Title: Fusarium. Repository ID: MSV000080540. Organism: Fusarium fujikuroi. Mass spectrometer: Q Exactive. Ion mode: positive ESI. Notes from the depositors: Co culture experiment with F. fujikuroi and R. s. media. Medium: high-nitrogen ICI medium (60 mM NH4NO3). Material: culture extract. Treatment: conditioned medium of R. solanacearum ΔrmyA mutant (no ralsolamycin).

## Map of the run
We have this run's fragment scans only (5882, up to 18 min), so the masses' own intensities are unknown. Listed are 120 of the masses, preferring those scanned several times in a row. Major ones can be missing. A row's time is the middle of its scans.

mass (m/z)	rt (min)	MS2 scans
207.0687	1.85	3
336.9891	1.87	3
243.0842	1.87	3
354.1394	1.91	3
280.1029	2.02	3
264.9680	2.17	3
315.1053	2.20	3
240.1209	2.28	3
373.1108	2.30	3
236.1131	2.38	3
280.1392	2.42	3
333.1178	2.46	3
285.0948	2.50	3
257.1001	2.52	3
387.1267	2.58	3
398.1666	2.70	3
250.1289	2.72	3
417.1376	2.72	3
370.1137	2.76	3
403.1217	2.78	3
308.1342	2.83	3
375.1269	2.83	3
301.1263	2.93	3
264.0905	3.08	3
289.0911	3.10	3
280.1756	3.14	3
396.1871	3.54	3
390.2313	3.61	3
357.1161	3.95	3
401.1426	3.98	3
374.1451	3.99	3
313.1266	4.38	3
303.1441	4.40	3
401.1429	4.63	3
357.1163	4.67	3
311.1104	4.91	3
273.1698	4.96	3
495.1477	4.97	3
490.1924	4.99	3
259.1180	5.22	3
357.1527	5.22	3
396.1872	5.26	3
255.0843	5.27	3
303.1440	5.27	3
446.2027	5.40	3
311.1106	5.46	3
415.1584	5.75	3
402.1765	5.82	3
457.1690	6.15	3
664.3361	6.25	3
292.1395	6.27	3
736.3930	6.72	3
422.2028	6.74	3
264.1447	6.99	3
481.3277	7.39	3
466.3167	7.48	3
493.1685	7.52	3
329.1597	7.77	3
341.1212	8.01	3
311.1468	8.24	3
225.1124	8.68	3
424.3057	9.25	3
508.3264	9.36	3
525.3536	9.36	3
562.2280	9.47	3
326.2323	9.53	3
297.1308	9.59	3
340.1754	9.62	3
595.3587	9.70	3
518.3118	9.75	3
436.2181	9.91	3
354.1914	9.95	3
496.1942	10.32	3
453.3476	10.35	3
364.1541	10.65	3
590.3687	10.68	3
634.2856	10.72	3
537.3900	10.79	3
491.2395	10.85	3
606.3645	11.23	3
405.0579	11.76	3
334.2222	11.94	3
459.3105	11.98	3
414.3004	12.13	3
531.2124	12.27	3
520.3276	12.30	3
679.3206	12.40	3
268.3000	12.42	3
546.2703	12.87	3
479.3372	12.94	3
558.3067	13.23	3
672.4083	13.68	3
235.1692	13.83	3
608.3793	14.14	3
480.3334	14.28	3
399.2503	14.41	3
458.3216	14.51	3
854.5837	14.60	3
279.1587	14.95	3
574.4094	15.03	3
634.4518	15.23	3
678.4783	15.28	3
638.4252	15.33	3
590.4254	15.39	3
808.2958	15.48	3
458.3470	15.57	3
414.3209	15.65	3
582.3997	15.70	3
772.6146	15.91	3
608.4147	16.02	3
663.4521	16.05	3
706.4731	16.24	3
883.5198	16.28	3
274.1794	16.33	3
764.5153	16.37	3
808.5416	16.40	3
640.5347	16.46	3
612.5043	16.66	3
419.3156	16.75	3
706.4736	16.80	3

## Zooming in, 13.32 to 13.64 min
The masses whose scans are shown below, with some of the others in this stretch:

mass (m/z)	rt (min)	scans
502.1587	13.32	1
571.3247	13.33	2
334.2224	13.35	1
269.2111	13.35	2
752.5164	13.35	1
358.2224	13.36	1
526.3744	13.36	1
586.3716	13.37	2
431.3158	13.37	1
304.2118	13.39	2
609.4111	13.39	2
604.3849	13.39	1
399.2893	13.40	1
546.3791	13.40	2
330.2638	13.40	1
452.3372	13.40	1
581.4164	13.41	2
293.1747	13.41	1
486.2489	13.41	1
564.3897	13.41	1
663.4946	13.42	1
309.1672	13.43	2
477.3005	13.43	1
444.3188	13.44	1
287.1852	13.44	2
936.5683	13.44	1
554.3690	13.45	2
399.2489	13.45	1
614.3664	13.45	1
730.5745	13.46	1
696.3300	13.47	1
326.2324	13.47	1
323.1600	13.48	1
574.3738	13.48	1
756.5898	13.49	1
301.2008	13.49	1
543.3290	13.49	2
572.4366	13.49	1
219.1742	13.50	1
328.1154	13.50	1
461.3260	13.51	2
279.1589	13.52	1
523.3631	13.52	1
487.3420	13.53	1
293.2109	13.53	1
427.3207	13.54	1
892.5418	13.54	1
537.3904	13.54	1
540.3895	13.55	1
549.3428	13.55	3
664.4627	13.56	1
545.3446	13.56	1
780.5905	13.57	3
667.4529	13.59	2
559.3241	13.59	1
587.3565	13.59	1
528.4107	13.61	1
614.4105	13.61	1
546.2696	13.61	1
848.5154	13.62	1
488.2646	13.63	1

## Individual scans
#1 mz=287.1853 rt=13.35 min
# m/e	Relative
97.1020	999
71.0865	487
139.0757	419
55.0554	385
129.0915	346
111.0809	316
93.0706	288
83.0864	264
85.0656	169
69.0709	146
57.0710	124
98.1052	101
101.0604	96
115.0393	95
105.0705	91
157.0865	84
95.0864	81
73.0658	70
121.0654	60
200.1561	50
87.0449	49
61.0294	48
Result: Likely formula C15H26O5 ([M+H]+, ion C15H27O5+). Confidence 0.93.
Peak formulas, by exact mass: 157.0865 C8H13O3+; 139.0757 C8H11O2+; 129.0915 C7H13O2+; 121.0654 C8H9O+; 115.0393 C5H7O3+; 111.0809 C7H11O+; 105.0705 C8H9+; 101.0604 C5H9O2+; 97.1020 C7H13+; 95.0864 C7H11+; 93.0706 C7H9+; 87.0449 C4H7O2+; 85.0656 C5H9O+; 83.0864 C6H11+; 73.0658 C4H9O+; 71.0865 C5H11+; 69.0709 C5H9+; 61.0294 C2H5O2+; 57.0710 C4H9+; 55.0554 C4H7+

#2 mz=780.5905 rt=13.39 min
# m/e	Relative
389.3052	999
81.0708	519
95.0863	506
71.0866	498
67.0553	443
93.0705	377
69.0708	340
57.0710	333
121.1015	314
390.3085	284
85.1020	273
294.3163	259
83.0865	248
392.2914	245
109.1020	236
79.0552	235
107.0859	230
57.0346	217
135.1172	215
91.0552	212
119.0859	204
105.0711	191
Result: Composition C45H83NO7P+; not identified further. Confidence 0.96.
Peak formulas, by exact mass: 392.2914 C20H43NO4P+; 389.3052 C25H41O3+; 294.3163 C20H40N+; 135.1172 C10H15+; 121.1015 C9H13+; 119.0859 C9H11+; 109.1020 C8H13+; 107.0859 C8H11+; 105.0711 C8H9+; 95.0863 C7H11+; 93.0705 C7H9+; 91.0552 C7H7+; 85.1020 C6H13+; 83.0865 C6H11+; 81.0708 C6H9+; 79.0552 C6H7+; 71.0866 C5H11+; 69.0708 C5H9+; 67.0553 C5H7+; 57.0710 C4H9+; 57.0346 C3H5O+

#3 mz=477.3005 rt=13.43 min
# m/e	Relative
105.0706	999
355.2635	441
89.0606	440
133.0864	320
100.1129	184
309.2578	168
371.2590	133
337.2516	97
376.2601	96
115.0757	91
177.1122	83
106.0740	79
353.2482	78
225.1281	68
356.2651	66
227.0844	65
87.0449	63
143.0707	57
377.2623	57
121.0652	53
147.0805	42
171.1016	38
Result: By mass alone: 105.0706 C8H9+, 100.1129 C6H14N+, 89.0606 C4H9O2+, 87.0449 C4H7O2+. Commonly read as 89.0606 (polyethylene glycol unit), though other structures fit.

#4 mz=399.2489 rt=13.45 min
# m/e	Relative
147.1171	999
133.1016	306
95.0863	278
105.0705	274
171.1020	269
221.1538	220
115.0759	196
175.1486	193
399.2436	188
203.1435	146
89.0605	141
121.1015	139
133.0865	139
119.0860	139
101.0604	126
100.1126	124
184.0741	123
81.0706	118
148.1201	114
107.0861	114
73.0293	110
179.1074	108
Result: By mass alone: 147.1171 C11H15+, 133.1016 C10H13+, 121.1015 C9H13+, 119.0860 C9H11+, 107.0861 C8H11+, 105.0705 C8H9+, 101.0604 C5H9O2+, 100.1126 C6H14N+, 95.0863 C7H11+, 89.0605 C4H9O2+, 81.0706 C6H9+, 73.0293 C3H5O2+. Candidate ion formulas, none certain: C20H35N2O6+, score 0.34.

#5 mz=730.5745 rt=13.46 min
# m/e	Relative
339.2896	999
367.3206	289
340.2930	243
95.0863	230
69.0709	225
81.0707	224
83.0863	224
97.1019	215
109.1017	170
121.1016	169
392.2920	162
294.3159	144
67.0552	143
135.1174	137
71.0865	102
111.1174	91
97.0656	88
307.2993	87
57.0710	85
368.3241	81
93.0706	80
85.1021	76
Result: Composition C41H81NO7P+; not identified further. Confidence 1.00.
Peak formulas, by exact mass: 392.2920 C20H43NO4P+; 367.3206 C23H43O3+; 339.2896 C21H39O3+; 307.2993 C21H39O+; 294.3159 C20H40N+; 135.1174 C10H15+; 121.1016 C9H13+; 111.1174 C8H15+; 109.1017 C8H13+; 97.1019 C7H13+; 97.0656 C6H9O+; 95.0863 C7H11+; 93.0706 C7H9+; 85.1021 C6H13+; 83.0863 C6H11+; 81.0707 C6H9+; 71.0865 C5H11+; 69.0709 C5H9+; 67.0552 C5H7+; 57.0710 C4H9+

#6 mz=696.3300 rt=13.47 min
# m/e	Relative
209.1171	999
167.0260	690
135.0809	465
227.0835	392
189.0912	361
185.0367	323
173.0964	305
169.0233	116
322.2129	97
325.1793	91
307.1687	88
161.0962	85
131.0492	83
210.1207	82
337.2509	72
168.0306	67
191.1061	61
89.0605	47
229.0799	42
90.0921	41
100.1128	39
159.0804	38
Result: Likely formula C39H47ClO8 ([M+NH4]+, ion C39H51ClNO8+). Confidence 0.85.
Chance of each structure for C39H47ClO8 [M+NH4]+: 0.21 CC(C)(c1ccc(OCC(O)CO)cc1)c1ccc(OCC(O)COc2ccc(C(C)(C)c3ccc(OCC(O)CCl)cc3)cc2)cc1 (in silico); 0.79 other
Peak formulas, by exact mass: 337.2509 C18H38ClO3+; 227.0835 C12H16ClO2+; 209.1171 C12H17O3+; 191.1061 C12H15O2+; 189.0912 C12H13O2+; 185.0367 C9H10ClO2+; 173.0964 C12H13O+; 167.0260 C9H8ClO+; 161.0962 C11H13O+; 135.0809 C9H11O+; 131.0492 C9H7O+

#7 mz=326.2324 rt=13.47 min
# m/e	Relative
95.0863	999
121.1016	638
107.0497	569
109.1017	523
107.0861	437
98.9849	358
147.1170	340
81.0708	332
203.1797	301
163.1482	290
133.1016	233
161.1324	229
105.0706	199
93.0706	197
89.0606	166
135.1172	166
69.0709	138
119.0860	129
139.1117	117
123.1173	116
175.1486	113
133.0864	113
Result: Likely formula C18H28O4 ([M+NH4]+, ion C18H32NO4+). Confidence 0.94.
Peak formulas, by exact mass: 203.1797 C15H23+; 175.1486 C13H19+; 163.1482 C12H19+; 161.1324 C12H17+; 147.1170 C11H15+; 139.1117 C9H15O+; 135.1172 C10H15+; 133.1016 C10H13+; 123.1173 C9H15+; 121.1016 C9H13+; 119.0860 C9H11+; 109.1017 C8H13+; 107.0861 C8H11+; 107.0497 C7H7O+; 105.0706 C8H9+; 95.0863 C7H11+; 93.0706 C7H9+; 81.0708 C6H9+; 69.0709 C5H9+

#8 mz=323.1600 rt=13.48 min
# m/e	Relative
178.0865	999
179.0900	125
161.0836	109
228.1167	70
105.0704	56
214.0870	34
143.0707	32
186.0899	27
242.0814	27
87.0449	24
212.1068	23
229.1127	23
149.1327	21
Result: Likely formula C16H19NO5 ([M+NH4]+, ion C16H23N2O5+). Confidence 0.86.
Peak formulas, by exact mass: 178.0865 C10H12NO2+; 161.0836 C10H11NO+•; 105.0704 C8H9+

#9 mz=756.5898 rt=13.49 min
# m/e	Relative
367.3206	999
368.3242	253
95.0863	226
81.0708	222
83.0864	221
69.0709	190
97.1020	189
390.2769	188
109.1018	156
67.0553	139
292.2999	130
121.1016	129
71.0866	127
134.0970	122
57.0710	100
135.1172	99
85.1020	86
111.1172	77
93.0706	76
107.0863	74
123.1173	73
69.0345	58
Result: Likely formula C43H82NO7P ([M+H]+, ion C43H83NO7P+). Confidence 0.98. Class: Glycerophospholipids.
Peak formulas, by exact mass: 390.2769 C20H41NO4P+; 367.3206 C23H43O3+; 292.2999 C20H38N+; 135.1172 C10H15+; 134.0970 C9H12N+; 123.1173 C9H15+; 121.1016 C9H13+; 111.1172 C8H15+; 109.1018 C8H13+; 107.0863 C8H11+; 97.1020 C7H13+; 95.0863 C7H11+; 93.0706 C7H9+; 85.1020 C6H13+; 83.0864 C6H11+; 81.0708 C6H9+; 71.0866 C5H11+; 69.0709 C5H9+; 69.0345 C4H5O+; 67.0553 C5H7+; 57.0710 C4H9+

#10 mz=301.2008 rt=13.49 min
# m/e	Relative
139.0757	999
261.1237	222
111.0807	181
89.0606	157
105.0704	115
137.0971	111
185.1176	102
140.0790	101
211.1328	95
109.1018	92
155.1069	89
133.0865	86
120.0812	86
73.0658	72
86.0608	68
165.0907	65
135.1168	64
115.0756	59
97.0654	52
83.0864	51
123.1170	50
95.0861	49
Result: Composition C16H29O5+; not identified further. Confidence 0.99.
Peak formulas, by exact mass: 211.1328 C12H19O3+ loss of C4H10O2; 185.1176 C10H17O3+; 165.0907 C10H13O2+; 155.1069 C9H15O2+; 139.0757 C8H11O2+; 137.0971 C9H13O+; 135.1168 C10H15+; 133.0865 C6H13O3+; 123.1170 C9H15+; 115.0756 C6H11O2+; 111.0807 C7H11O+; 109.1018 C8H13+; 105.0704 C8H9+; 97.0654 C6H9O+; 95.0861 C7H11+; 89.0606 C4H9O2+; 83.0864 C6H11+; 73.0658 C4H9O+

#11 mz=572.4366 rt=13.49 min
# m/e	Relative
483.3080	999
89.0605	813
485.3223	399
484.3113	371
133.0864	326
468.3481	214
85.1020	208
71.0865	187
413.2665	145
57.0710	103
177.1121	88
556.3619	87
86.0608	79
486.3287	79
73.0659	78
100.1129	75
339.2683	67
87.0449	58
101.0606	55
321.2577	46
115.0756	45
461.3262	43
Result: Composition C28H62NO10+; not identified further.

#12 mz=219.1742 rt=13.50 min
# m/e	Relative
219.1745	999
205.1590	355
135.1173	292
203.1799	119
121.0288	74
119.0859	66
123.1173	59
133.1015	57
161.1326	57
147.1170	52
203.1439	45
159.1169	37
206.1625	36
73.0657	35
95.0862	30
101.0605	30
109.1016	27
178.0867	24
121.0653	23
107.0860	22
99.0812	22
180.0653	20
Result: Composition C15H23O+; not identified further. Confidence 1.00.
Peak formulas, by exact mass: 219.1745 precursor; 205.1590 C14H21O+ loss of CH2; 203.1439 C14H19O+ loss of CH4; 161.1326 C12H17+ loss of C3H6O; 159.1169 C12H15+ loss of C3H8O; 147.1170 C11H15+ loss of C4H8O; 135.1173 C10H15+ loss of C5H8O; 133.1015 C10H13+ loss of C5H10O; 123.1173 C9H15+ loss of C6H8O; 121.0653 C8H9O+ loss of C7H14; 119.0859 C9H11+; 109.1016 C8H13+; 107.0860 C8H11+; 99.0812 C6H11O+; 95.0862 C7H11+; 73.0657 C4H9O+

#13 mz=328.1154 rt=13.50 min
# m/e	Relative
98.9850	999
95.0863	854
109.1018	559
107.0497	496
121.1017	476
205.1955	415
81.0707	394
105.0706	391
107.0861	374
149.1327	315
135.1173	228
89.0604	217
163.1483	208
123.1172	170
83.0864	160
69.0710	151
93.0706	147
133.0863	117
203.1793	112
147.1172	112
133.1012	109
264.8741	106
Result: Elutes with scan 8, and the two masses fit one molecule, C16H19NO5, as [M+NH4]+ there and [M+Na]+ here. That would make the ion C16H19NNaO5+.
Peak formulas, by exact mass: 149.1327 C11H17+; 147.1172 C11H15+; 135.1173 C10H15+; 133.1012 C10H13+; 133.0863 C6H13O3+; 123.1172 C9H15+; 121.1017 C9H13+; 109.1018 C8H13+; 107.0861 C8H11+; 107.0497 C7H7O+; 105.0706 C8H9+; 95.0863 C7H11+; 93.0706 C7H9+; 89.0604 C4H9O2+; 83.0864 C6H11+; 81.0707 C6H9+; 69.0710 C5H9+

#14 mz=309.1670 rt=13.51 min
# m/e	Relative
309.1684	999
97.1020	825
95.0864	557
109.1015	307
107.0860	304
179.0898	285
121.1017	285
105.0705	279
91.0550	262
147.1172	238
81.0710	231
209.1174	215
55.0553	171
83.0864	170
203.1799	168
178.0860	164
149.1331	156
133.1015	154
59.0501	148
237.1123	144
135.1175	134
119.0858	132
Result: Elutes with scan 1, and together they fit one molecule, C15H26O5, as [M+H]+ there and [M+Na]+ here. So this ion is probably C15H26NaO5+.
Peak formulas, by exact mass: 309.1684 precursor; 209.1174 C12H17O3+; 149.1331 C11H17+; 147.1172 C11H15+; 135.1175 C10H15+; 133.1015 C10H13+; 121.1017 C9H13+; 119.0858 C9H11+; 109.1015 C8H13+; 107.0860 C8H11+; 105.0705 C8H9+; 97.1020 C7H13+; 95.0864 C7H11+; 91.0550 C7H7+; 83.0864 C6H11+; 81.0710 C6H9+; 59.0501 C3H7O+; 55.0553 C4H7+

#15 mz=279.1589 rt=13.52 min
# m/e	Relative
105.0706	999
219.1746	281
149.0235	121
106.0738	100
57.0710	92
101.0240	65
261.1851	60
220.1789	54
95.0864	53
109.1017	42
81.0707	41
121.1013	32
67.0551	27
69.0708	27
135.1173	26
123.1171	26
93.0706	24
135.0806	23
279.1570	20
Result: Likely formula C16H22O4 ([M+H]+, ion C16H23O4+). Confidence 0.99.
Chance of each structure for C16H22O4 [M+H]+: 0.26 1-O-butyl 4-O-(2-phenylethyl) butanedioate, CCCCOC(=O)CCC(=O)OCCc1ccccc1; 0.11 4-O-(2-methylpropyl) 1-O-(2-phenylethyl) butanedioate, CC(C)COC(=O)CCC(=O)OCCc1ccccc1; 0.06 Oxalic acid, isohexyl 2-phenylethyl ester, CC(C)CCCOC(=O)C(=O)OCCc1ccccc1; 0.57 other
Peak formulas, by exact mass: 279.1570 precursor; 149.0235 C8H5O3+; 109.1017 C8H13+; 105.0706 C8H9+; 101.0240 C4H5O3+; 95.0864 C7H11+; 81.0707 C6H9+; 57.0710 C4H9+

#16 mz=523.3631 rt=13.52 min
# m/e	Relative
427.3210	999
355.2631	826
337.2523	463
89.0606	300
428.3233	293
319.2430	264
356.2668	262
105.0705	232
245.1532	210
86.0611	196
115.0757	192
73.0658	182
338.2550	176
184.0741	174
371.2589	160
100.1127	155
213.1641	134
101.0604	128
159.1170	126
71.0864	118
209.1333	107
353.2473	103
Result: Likely formula C30H50O7 ([M+H]+, ion C30H51O7+). Confidence 0.85.
Peak formulas, by exact mass: 427.3210 C28H43O3+; 245.1532 C16H21O2+; 213.1641 C16H21+; 209.1333 C16H17+; 159.1170 C12H15+; 115.0757 C6H11O2+; 105.0705 C8H9+; 101.0604 C5H9O2+; 73.0658 C4H9O+; 71.0864 C5H11+

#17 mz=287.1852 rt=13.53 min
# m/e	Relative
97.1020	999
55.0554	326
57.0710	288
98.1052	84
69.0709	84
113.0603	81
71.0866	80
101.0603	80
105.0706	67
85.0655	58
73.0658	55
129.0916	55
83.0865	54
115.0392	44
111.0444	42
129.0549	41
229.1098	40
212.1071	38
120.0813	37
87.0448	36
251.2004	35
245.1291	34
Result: Tentative composition C15H27O5+. Confidence 0.82.
Peak formulas, by exact mass: 129.0916 C7H13O2+; 129.0549 C6H9O3+; 115.0392 C5H7O3+; 113.0603 C6H9O2+; 111.0444 C6H7O2+; 105.0706 C8H9+; 101.0603 C5H9O2+; 97.1020 C7H13+; 85.0655 C5H9O+; 83.0865 C6H11+; 73.0658 C4H9O+; 71.0866 C5H11+; 69.0709 C5H9+; 57.0710 C4H9+; 55.0554 C4H7+

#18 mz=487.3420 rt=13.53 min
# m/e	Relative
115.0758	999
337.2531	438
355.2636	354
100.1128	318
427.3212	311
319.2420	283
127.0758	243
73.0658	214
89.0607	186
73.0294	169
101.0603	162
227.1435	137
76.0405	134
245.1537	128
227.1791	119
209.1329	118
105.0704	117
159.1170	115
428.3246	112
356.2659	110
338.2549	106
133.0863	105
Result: Comes out with scan 16, and together they fit one molecule, C30H50O7, as [M+H]+ there and [M+H-2H2O]+ here. The ion is then C30H47O5+.
Peak formulas, by exact mass: 427.3212 C28H43O3+ loss of C2H4O2; 355.2636 C24H35O2+; 337.2531 C24H33O+; 245.1537 C16H21O2+; 227.1791 C17H23+; 227.1435 C16H19O+; 209.1329 C16H17+; 159.1170 C12H15+; 127.0758 C7H11O2+; 115.0758 C6H11O2+; 105.0704 C8H9+; 101.0603 C5H9O2+; 73.0658 C4H9O+; 73.0294 C3H5O2+

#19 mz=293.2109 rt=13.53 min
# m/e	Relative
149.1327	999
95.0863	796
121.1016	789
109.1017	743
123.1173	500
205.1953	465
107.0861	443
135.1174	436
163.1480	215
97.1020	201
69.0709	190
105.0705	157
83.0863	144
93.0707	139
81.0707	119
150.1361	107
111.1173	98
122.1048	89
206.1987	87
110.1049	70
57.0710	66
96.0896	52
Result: Composition C18H29O3+; not identified further. Confidence 1.00.
Peak formulas, by exact mass: 205.1953 C15H25+ loss of C3H4O3; 163.1480 C12H19+; 149.1327 C11H17+; 135.1174 C10H15+; 123.1173 C9H15+; 121.1016 C9H13+; 111.1173 C8H15+; 109.1017 C8H13+; 107.0861 C8H11+; 105.0705 C8H9+; 97.1020 C7H13+; 95.0863 C7H11+; 93.0707 C7H9+; 83.0863 C6H11+; 81.0707 C6H9+; 69.0709 C5H9+; 57.0710 C4H9+

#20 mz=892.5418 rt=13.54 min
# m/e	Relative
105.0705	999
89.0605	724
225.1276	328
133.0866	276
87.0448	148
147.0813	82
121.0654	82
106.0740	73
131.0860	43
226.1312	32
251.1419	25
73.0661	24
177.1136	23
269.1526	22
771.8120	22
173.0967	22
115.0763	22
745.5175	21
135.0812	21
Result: Likely formula C48H74O14 ([M+NH4]+, ion C48H78NO14+). Confidence 0.95. Class: Benzene and substituted derivatives.
Peak formulas, by exact mass: 225.1276 C16H17O+; 147.0813 C10H11O+; 131.0860 C10H11+; 121.0654 C8H9O+; 105.0705 C8H9+; 87.0448 C4H7O2+

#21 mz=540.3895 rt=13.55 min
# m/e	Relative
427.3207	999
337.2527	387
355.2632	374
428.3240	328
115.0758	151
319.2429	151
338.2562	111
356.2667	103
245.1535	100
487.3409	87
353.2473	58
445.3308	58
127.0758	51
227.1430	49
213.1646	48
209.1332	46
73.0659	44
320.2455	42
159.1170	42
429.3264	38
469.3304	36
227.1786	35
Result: Comes out with scan 16, and the two masses fit one molecule, C30H50O7, as [M+H]+ there and [M+NH4]+ here. So this ion is probably C30H54NO7+.

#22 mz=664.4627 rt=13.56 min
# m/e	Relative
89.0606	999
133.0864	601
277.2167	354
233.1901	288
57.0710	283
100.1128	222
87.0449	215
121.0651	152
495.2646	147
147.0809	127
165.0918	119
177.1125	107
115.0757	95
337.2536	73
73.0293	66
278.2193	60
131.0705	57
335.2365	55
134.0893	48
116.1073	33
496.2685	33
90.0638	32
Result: Composition C34H66NO11+; not identified further. Confidence 1.00.
Peak formulas, by exact mass: 337.2536 C24H33O+; 335.2365 C24H31O+; 277.2167 C18H29O2+; 233.1901 C16H25O+; 177.1125 C8H17O4+; 165.0918 C10H13O2+; 147.0809 C10H11O+; 133.0864 C6H13O3+; 131.0705 C6H11O3+; 121.0651 C8H9O+; 115.0757 C6H11O2+; 89.0606 C4H9O2+; 87.0449 C4H7O2+; 73.0293 C3H5O2+; 57.0710 C4H9+

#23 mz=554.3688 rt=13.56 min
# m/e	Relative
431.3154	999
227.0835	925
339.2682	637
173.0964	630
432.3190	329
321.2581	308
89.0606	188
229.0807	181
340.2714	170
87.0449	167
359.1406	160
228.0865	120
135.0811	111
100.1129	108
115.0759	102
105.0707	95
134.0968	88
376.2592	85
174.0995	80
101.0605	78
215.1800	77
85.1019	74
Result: Tentative composition C30H52NO8+. A better scan would help confirm this.

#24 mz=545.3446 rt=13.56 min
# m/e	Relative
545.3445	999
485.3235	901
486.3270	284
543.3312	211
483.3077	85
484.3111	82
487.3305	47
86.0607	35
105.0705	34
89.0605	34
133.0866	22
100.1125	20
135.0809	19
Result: Comes out with scan 16, and the two masses fit one molecule, C30H50O7, as [M+H]+ there and [M+Na]+ here. So this ion is probably C30H50NaO7+.
Peak formulas, by exact mass: 545.3445 precursor; 485.3235 C28H46NaO5+ loss of C2H4O2; 483.3077 C28H44NaO5+ loss of C2H6O2

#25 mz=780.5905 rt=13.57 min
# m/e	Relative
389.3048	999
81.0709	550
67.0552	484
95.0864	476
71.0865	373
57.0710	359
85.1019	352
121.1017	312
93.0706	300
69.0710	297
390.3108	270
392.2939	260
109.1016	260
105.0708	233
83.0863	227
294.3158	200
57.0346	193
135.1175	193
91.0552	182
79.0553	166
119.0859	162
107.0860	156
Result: Composition C45H83NO7P+; not identified further. Confidence 0.96. Class: Glycerophospholipids.
Peak formulas, by exact mass: 389.3048 C25H41O3+; 294.3158 C20H40N+; 135.1175 C10H15+; 121.1017 C9H13+; 119.0859 C9H11+; 109.1016 C8H13+; 107.0860 C8H11+; 105.0708 C8H9+; 95.0864 C7H11+; 93.0706 C7H9+; 91.0552 C7H7+; 85.1019 C6H13+; 83.0863 C6H11+; 81.0709 C6H9+; 79.0553 C6H7+; 71.0865 C5H11+; 69.0710 C5H9+; 67.0552 C5H7+; 57.0710 C4H9+; 57.0346 C3H5O+

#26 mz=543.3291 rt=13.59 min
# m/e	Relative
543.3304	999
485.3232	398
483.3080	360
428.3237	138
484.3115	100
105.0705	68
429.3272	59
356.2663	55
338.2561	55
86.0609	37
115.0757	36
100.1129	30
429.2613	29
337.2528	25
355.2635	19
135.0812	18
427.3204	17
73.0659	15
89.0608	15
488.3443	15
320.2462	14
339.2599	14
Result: Tentative composition C30H48NaO7+. Confidence 0.64.
Peak formulas, by exact mass: 543.3304 precursor; 485.3232 C28H46NaO5+ loss of C2H2O2; 483.3080 C28H44NaO5+ loss of C2H4O2; 429.2613 C24H38NaO5+; 135.0812 C9H11O+; 115.0757 C6H11O2+; 105.0705 C8H9+

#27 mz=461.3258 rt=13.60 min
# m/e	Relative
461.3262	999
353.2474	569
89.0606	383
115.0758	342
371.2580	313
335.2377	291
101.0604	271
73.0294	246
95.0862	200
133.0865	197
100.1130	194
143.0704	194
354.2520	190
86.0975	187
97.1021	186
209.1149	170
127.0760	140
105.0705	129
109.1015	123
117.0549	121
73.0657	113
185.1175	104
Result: By mass alone: 117.0549 C5H9O3+, 109.1015 C8H13+, 105.0705 C8H9+, 101.0604 C5H9O2+, 100.1130 C6H14N+, 97.1021 C7H13+, 95.0862 C7H11+, 89.0606 C4H9O2+, 86.0975 C5H12N+, 73.0657 C4H9O+, 73.0294 C3H5O2+. Commonly read as 89.0606 (polyethylene glycol unit), 86.0975 (leucine or isoleucine immonium), though other structures fit.

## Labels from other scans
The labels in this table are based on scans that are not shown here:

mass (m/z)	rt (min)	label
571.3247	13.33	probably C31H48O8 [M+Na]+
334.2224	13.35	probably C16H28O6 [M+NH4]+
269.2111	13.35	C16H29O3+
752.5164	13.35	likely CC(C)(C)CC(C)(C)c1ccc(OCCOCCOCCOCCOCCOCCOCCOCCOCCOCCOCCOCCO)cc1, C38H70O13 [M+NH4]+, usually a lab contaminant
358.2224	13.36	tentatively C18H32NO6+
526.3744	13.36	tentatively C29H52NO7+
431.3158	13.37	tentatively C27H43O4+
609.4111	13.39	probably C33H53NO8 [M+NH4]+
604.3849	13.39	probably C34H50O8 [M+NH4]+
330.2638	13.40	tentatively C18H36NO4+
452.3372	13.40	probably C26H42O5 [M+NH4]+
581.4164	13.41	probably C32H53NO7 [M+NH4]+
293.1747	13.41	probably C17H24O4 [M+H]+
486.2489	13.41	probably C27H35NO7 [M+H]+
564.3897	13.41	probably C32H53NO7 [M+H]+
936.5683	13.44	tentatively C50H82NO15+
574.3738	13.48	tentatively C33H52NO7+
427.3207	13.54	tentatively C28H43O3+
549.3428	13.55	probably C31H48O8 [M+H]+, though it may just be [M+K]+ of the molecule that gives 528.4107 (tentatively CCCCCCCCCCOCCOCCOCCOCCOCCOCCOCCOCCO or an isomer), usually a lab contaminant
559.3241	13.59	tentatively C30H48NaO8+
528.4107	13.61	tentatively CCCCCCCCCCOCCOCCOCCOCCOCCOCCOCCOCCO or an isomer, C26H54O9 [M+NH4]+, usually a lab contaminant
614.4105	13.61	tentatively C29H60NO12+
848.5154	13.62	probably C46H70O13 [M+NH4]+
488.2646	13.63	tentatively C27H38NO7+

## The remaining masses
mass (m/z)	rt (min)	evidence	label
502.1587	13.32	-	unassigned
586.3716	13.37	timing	probably [M+Na]+ of the molecule that gives 564.3897 (C32H53NO7)
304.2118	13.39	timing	probably [M+NH4]+ of the molecule that gives 287.1852 (C15H26O5)
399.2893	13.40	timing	probably [M+H-2H2O]+ of the molecule that gives 452.3372 (C26H42O5)
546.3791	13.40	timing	probably [M+H-H2O]+ of the molecule that gives 581.4164 (C32H53NO7)
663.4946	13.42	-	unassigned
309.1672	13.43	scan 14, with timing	probably [M+Na]+ of the molecule that gives 287.1852 (C15H26O5)
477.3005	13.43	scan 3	unassigned
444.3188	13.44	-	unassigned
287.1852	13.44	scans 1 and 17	probably C15H26O5 [M+H]+
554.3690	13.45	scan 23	tentatively C30H52NO8+
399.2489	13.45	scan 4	unassigned
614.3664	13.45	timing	probably [M+Na]+ of the molecule that gives 609.4111 (C33H53NO8)
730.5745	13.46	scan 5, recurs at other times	C41H81NO7P+ (perhaps background, or a peak's tail)
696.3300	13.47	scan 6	probably C39H47ClO8 [M+NH4]+
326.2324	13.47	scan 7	probably C18H28O4 [M+NH4]+
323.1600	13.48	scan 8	probably C16H19NO5 [M+NH4]+
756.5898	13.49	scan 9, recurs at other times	probably C43H82NO7P [M+H]+ (perhaps background, or a peak's tail)
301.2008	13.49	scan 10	C16H29O5+
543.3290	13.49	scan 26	tentatively C30H48NaO7+
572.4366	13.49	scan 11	probably C28H62NO10+
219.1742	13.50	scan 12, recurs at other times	C15H23O+ (perhaps background, or a peak's tail)
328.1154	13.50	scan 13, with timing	probably [M+Na]+ of the molecule that gives 323.1600 (C16H19NO5)
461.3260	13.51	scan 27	unassigned
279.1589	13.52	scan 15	probably C16H22O4 [M+H]+
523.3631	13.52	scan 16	probably C30H50O7 [M+H]+
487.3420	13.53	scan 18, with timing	probably [M+H-2H2O]+ of the molecule that gives 523.3631 (C30H50O7)
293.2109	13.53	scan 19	C18H29O3+
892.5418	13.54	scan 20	probably C48H74O14 [M+NH4]+
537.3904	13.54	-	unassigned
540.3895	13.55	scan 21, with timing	probably [M+NH4]+ of the molecule that gives 523.3631 (C30H50O7)
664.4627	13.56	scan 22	C34H66NO11+
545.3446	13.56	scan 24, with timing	probably [M+Na]+ of the molecule that gives 523.3631 (C30H50O7)
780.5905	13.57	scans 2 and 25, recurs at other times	C45H83NO7P+ (perhaps background, or a peak's tail)
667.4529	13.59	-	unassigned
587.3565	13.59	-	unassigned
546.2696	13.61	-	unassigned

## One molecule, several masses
- At 13.39 min, 2 masses probably come from one molecule, C33H53NO8: 609.4111 [M+NH4]+ and 614.3664 [M+Na]+.
- At 13.40 min, 2 masses probably come from one molecule, C26H42O5: 452.3372 [M+NH4]+ and 399.2893 [M+H-2H2O]+.
- At 13.41 min, 2 masses probably come from one molecule, C32H53NO7: 581.4164 [M+NH4]+ and 546.3791 [M+H-H2O]+.
- At 13.41 min, 2 masses probably come from one molecule, C32H53NO7: 564.3897 [M+H]+ and 586.3716 [M+Na]+.
- At 13.44 min, 3 masses probably come from one molecule, C15H26O5: 287.1852 [M+H]+, 309.1672 [M+Na]+ and 304.2118 [M+NH4]+.
- At 13.48 min, 2 masses probably come from one molecule, C16H19NO5: 323.1600 [M+NH4]+ and 328.1154 [M+Na]+.
- At 13.52 min, 4 masses probably come from one molecule, C30H50O7: 523.3631 [M+H]+, 545.3446 [M+Na]+, 540.3895 [M+NH4]+ and 487.3420 [M+H-2H2O]+.